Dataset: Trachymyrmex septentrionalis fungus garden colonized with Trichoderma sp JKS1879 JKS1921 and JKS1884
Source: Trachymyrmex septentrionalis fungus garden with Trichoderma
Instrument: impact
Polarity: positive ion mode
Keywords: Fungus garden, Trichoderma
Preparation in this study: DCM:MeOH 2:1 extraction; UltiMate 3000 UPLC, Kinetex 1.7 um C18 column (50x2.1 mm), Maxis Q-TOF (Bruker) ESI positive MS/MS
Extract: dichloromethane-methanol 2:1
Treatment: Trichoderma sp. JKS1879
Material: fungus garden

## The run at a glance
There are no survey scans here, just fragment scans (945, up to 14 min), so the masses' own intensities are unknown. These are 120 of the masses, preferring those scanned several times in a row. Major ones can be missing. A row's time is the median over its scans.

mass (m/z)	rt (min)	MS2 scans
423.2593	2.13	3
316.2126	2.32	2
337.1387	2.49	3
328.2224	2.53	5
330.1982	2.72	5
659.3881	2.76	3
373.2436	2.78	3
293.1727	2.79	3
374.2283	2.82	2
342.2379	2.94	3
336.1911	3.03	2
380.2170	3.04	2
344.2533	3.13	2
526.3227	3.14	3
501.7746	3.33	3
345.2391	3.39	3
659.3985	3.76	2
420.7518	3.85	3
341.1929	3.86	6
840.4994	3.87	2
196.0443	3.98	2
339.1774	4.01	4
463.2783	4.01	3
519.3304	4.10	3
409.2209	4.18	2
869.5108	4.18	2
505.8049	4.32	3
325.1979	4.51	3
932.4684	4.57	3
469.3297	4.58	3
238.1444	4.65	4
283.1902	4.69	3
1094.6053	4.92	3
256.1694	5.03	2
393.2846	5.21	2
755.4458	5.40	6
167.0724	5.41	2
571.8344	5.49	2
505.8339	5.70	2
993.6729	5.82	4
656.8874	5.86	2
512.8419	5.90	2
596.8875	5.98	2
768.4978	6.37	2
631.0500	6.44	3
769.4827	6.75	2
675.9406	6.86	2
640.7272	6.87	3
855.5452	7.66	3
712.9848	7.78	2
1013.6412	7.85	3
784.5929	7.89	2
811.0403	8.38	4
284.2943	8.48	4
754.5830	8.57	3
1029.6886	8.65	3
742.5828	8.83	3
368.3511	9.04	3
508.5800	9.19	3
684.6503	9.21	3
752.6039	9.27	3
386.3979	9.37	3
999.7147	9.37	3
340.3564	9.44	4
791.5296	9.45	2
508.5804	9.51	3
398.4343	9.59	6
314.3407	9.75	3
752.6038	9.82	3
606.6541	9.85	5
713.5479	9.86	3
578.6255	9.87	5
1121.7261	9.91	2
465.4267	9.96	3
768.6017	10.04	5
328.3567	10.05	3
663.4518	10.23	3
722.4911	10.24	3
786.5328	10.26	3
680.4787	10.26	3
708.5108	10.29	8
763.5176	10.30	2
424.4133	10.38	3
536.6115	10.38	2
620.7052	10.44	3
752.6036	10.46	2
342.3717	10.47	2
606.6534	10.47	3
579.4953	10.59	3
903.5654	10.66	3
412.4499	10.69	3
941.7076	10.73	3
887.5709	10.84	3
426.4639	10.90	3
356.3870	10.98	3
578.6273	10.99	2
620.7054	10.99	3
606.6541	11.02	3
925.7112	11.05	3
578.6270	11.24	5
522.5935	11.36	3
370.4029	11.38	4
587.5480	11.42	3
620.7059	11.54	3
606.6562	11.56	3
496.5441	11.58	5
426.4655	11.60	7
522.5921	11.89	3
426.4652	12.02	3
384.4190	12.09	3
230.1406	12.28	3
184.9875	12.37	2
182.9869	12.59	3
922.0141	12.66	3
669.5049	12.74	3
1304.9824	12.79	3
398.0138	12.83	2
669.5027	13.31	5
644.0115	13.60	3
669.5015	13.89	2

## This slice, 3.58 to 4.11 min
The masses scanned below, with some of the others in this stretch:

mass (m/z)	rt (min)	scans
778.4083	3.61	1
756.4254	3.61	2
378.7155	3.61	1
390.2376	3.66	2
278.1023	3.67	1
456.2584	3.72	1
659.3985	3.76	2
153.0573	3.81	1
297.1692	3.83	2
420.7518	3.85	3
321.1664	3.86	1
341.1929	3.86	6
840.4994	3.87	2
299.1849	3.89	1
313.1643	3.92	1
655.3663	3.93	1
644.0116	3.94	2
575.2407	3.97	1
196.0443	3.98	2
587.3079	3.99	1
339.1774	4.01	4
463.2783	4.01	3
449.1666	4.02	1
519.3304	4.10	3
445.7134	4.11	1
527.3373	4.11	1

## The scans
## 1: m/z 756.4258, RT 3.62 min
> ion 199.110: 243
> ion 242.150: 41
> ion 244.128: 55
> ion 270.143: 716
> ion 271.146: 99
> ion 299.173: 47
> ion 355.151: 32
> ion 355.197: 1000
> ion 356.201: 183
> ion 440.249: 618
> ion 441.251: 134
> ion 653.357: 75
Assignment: Formula candidates: C35H67NO14P+, score 0.25.

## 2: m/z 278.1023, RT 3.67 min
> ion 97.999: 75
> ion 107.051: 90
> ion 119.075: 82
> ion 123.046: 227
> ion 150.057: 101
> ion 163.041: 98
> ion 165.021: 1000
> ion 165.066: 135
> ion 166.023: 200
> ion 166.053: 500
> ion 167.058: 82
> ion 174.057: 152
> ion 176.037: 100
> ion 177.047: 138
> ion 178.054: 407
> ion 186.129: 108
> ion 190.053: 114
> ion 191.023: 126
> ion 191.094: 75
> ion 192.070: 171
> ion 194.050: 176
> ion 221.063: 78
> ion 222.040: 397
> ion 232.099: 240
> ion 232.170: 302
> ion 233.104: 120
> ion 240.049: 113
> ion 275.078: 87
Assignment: The ion is C14H16NO5+. A better scan would help confirm this.
Annotated peaks:
  123.046 = C7H7O2+
  150.057 = C8H8NO2+
  163.041 = C9H7O3+
  174.057 = C10H8NO2+
  176.037 = C9H6NO3+
  191.023 = C9H5NO4+•
  222.040 = C10H8NO5+
  232.099 = C13H14NO3+

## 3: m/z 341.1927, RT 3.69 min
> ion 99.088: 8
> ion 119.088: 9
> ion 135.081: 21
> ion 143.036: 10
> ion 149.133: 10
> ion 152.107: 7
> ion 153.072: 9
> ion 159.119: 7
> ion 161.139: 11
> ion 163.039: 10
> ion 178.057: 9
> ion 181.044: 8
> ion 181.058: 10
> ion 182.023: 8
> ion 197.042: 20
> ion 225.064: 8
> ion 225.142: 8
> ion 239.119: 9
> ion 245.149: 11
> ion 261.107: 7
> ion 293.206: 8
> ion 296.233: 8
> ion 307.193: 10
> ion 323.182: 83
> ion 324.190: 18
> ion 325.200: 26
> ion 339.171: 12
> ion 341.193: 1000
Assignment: Tentative composition C16H30NaO6+. A better scan would help confirm this.

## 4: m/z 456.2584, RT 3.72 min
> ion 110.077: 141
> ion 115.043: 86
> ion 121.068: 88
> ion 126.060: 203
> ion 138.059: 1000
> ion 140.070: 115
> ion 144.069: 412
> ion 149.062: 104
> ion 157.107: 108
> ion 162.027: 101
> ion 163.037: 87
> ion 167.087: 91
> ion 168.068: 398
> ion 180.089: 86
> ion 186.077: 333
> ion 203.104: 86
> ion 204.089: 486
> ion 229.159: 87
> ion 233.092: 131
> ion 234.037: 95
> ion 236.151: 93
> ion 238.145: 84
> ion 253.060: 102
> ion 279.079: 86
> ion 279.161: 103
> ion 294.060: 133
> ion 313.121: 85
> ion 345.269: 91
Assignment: Ion C23H38NO8+, likely [M+H]+ of C23H37NO8; structure open. Some main peaks are unassigned, so the spectrum may be mixed.

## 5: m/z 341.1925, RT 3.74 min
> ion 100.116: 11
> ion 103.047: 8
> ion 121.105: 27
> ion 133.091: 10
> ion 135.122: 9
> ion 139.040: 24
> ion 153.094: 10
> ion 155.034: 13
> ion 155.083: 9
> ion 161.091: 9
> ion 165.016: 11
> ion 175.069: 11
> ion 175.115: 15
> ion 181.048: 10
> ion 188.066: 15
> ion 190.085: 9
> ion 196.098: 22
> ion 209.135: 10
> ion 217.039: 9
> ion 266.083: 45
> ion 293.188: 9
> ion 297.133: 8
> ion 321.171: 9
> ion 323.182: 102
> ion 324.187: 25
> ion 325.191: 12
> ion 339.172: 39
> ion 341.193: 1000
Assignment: Tentative composition C16H30NaO6+. A better scan would help confirm this.

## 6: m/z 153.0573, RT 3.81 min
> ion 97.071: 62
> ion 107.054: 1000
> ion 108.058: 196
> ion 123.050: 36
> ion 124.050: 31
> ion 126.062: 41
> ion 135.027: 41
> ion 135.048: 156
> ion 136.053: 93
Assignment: Mass differences fit H2O to 135.048, CH2O2 to 107.054. Formula candidates: C5H13O3S+, score 0.63. The first would be C5H12O3S as [M+H]+. Assuming C5H13O3S+: assigned product ions: 135.048 C5H11O2S+, 107.054 C4H11OS+.

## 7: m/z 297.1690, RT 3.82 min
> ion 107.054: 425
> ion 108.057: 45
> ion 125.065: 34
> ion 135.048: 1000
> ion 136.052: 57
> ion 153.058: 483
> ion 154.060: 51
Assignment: Tentative composition C16H25O5+. Some main peaks are unassigned, so the spectrum may be mixed.

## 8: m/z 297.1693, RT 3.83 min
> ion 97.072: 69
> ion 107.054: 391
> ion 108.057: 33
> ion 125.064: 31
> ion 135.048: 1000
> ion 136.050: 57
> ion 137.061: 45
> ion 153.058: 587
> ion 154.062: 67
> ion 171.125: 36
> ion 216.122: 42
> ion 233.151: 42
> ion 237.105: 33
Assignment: Tentative composition C16H25O5+. Some main peaks are unassigned, so the spectrum may be mixed.

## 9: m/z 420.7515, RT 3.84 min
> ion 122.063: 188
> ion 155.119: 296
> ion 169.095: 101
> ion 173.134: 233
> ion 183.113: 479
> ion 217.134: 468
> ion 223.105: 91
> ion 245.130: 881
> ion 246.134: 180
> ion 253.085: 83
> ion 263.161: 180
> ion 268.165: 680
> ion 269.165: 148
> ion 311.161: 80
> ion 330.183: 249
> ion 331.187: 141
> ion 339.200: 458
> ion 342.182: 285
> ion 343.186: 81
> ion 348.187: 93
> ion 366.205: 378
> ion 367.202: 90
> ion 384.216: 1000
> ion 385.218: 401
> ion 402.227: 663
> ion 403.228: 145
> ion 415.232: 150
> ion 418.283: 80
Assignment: Low-mass fragments fit 173.134 C13H17+, 155.119 C8H15N2O+.

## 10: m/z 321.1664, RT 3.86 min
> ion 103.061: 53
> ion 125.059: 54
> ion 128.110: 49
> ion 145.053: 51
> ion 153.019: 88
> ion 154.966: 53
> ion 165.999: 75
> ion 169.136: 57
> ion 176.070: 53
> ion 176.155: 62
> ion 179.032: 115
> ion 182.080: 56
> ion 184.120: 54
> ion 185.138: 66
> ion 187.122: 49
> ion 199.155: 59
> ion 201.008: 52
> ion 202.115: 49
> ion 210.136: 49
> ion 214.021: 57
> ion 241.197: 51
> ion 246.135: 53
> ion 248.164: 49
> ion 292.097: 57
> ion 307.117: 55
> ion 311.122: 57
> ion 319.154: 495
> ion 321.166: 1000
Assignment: Mass differences fit C2H5NO2 to 246.135. Low-mass fragments fit 169.136 C9H17N2O+.

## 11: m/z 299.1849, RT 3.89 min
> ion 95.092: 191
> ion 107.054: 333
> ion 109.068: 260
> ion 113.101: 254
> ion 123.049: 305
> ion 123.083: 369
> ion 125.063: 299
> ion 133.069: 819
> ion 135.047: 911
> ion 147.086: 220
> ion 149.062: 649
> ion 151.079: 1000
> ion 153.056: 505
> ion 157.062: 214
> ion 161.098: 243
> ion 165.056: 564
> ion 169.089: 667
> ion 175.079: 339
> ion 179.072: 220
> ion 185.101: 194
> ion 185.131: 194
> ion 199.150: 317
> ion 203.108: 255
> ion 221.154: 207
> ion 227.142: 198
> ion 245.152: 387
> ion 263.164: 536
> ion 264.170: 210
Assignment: Ion C16H27O5+, likely [M+H]+ of C16H26O5; structure open. Some main peaks are unassigned, so the spectrum may be mixed.

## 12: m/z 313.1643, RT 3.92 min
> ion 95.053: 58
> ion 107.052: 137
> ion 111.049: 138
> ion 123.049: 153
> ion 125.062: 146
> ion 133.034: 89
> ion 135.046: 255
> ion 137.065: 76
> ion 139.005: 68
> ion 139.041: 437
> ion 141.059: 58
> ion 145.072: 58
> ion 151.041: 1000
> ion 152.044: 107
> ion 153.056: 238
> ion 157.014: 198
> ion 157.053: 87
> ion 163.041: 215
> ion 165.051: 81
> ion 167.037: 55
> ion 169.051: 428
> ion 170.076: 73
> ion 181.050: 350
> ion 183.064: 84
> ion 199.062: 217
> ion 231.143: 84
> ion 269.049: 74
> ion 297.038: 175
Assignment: Ion C16H25O6+, likely [M+H]+ of C16H24O6; structure open. Some main peaks are unassigned, so the spectrum may be mixed.

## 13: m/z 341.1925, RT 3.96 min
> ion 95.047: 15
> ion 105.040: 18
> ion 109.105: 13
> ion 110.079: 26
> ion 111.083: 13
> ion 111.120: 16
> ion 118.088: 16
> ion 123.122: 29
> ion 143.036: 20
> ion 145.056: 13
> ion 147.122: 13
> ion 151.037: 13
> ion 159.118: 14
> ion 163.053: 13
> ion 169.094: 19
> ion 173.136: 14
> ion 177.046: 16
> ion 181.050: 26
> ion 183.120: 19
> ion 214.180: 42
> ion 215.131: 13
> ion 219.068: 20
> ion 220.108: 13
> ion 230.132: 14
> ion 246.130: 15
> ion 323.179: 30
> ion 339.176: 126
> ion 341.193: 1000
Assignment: Low-mass fragments fit 159.118 C12H15+, 118.088 C5H12NO2+.

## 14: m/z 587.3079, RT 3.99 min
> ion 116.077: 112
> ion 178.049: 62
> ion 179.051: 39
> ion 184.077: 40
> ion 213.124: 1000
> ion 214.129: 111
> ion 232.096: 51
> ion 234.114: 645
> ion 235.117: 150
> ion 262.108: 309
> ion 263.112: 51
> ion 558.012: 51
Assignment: Ion C30H43N4O8+, likely [M+H]+ of C30H42N4O8; structure open. Another ion of the same compound would help confirm this.
Annotated peaks:
  213.124 = C10H17N2O3+
  234.114 = C13H16NO3+
  262.108 = C14H16NO4+

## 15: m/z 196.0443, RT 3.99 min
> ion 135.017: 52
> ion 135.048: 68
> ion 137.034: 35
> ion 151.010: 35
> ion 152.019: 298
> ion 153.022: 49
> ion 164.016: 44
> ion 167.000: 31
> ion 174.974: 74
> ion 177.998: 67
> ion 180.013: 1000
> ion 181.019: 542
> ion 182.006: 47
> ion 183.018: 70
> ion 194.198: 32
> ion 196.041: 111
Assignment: Ion C9H10NO2S+, likely [M+H]+ of C9H9NO2S; structure open.
Annotated peaks:
  164.016 = C8H6NOS+
  180.013 = C8H6NO2S+
  181.019 = C8H7NO2S+•

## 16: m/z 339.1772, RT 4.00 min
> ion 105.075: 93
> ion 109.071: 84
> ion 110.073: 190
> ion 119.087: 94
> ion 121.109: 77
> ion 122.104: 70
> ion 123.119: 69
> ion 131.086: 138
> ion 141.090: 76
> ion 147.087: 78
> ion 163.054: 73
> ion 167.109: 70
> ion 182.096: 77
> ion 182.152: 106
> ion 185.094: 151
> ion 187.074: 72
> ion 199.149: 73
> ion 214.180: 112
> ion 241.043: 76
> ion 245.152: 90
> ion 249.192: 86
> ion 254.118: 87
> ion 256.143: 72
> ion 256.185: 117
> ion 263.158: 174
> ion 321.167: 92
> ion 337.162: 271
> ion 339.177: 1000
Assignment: Mass differences fit H2O to 321.167. Low-mass fragments fit 131.086 C10H11+, 119.087 C9H11+.

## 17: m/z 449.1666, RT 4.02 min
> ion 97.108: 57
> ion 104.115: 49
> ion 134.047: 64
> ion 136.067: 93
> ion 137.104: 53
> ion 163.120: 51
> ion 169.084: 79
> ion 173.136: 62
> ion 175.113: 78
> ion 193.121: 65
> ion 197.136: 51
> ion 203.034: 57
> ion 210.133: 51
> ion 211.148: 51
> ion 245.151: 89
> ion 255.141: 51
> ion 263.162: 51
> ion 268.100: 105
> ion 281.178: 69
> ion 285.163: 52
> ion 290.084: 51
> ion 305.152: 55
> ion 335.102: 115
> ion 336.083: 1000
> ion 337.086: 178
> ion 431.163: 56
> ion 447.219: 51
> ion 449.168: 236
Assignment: Formula candidates: C20H25N4O8+, score 0.12.

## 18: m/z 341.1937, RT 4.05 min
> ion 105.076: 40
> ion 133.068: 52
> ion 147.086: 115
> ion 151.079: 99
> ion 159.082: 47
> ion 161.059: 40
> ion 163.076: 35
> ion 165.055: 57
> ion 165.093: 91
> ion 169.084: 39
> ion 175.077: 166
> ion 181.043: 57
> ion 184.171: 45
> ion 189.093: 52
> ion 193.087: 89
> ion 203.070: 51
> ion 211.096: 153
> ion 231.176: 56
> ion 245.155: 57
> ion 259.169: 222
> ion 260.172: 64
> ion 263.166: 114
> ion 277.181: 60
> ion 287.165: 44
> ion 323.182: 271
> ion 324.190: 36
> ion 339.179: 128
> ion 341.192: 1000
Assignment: Mass differences fit 3 H2O to 287.165, CH2O2 + H2O to 277.181.

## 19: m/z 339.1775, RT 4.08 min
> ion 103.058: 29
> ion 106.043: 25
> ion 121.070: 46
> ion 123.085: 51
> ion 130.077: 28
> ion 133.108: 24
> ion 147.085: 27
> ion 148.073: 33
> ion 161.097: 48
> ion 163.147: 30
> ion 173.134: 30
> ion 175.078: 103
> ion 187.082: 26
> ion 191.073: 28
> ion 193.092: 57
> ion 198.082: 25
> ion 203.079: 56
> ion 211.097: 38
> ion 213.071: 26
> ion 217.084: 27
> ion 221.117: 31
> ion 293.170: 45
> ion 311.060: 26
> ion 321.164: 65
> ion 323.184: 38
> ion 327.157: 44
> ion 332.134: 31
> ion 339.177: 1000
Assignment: Mass differences fit C6H8O6 to 163.147. Low-mass fragments fit 173.134 C13H17+.

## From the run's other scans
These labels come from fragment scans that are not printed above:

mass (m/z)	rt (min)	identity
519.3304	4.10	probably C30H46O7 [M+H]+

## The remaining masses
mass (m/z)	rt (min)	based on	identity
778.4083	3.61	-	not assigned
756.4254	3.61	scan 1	not assigned
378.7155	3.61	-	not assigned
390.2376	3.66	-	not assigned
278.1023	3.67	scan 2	probably C14H16NO5+
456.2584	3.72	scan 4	probably C23H37NO8 [M+H]+ (the spectrum may be mixed)
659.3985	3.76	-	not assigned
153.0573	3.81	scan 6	not assigned
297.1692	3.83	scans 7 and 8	tentatively C16H25O5+ (the spectrum may be mixed)
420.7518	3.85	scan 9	not assigned
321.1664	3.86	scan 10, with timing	probably [M+Na]+ of the molecule that gives 299.1849 (C16H26O5)
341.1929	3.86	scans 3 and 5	tentatively C16H30NaO6+
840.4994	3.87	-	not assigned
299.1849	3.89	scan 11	probably C16H26O5 [M+H]+ (the spectrum may be mixed)
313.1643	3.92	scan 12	probably C16H24O6 [M+H]+ (the spectrum may be mixed)
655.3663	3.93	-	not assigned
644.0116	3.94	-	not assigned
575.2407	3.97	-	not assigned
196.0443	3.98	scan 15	probably C9H9NO2S [M+H]+
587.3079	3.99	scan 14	probably C30H42N4O8 [M+H]+
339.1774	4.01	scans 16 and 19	not assigned
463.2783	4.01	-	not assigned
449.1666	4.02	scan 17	not assigned
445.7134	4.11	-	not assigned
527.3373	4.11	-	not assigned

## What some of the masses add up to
- At 3.89 min, 2 masses probably come from one molecule, C16H26O5: 299.1849 [M+H]+ and 321.1664 [M+Na]+.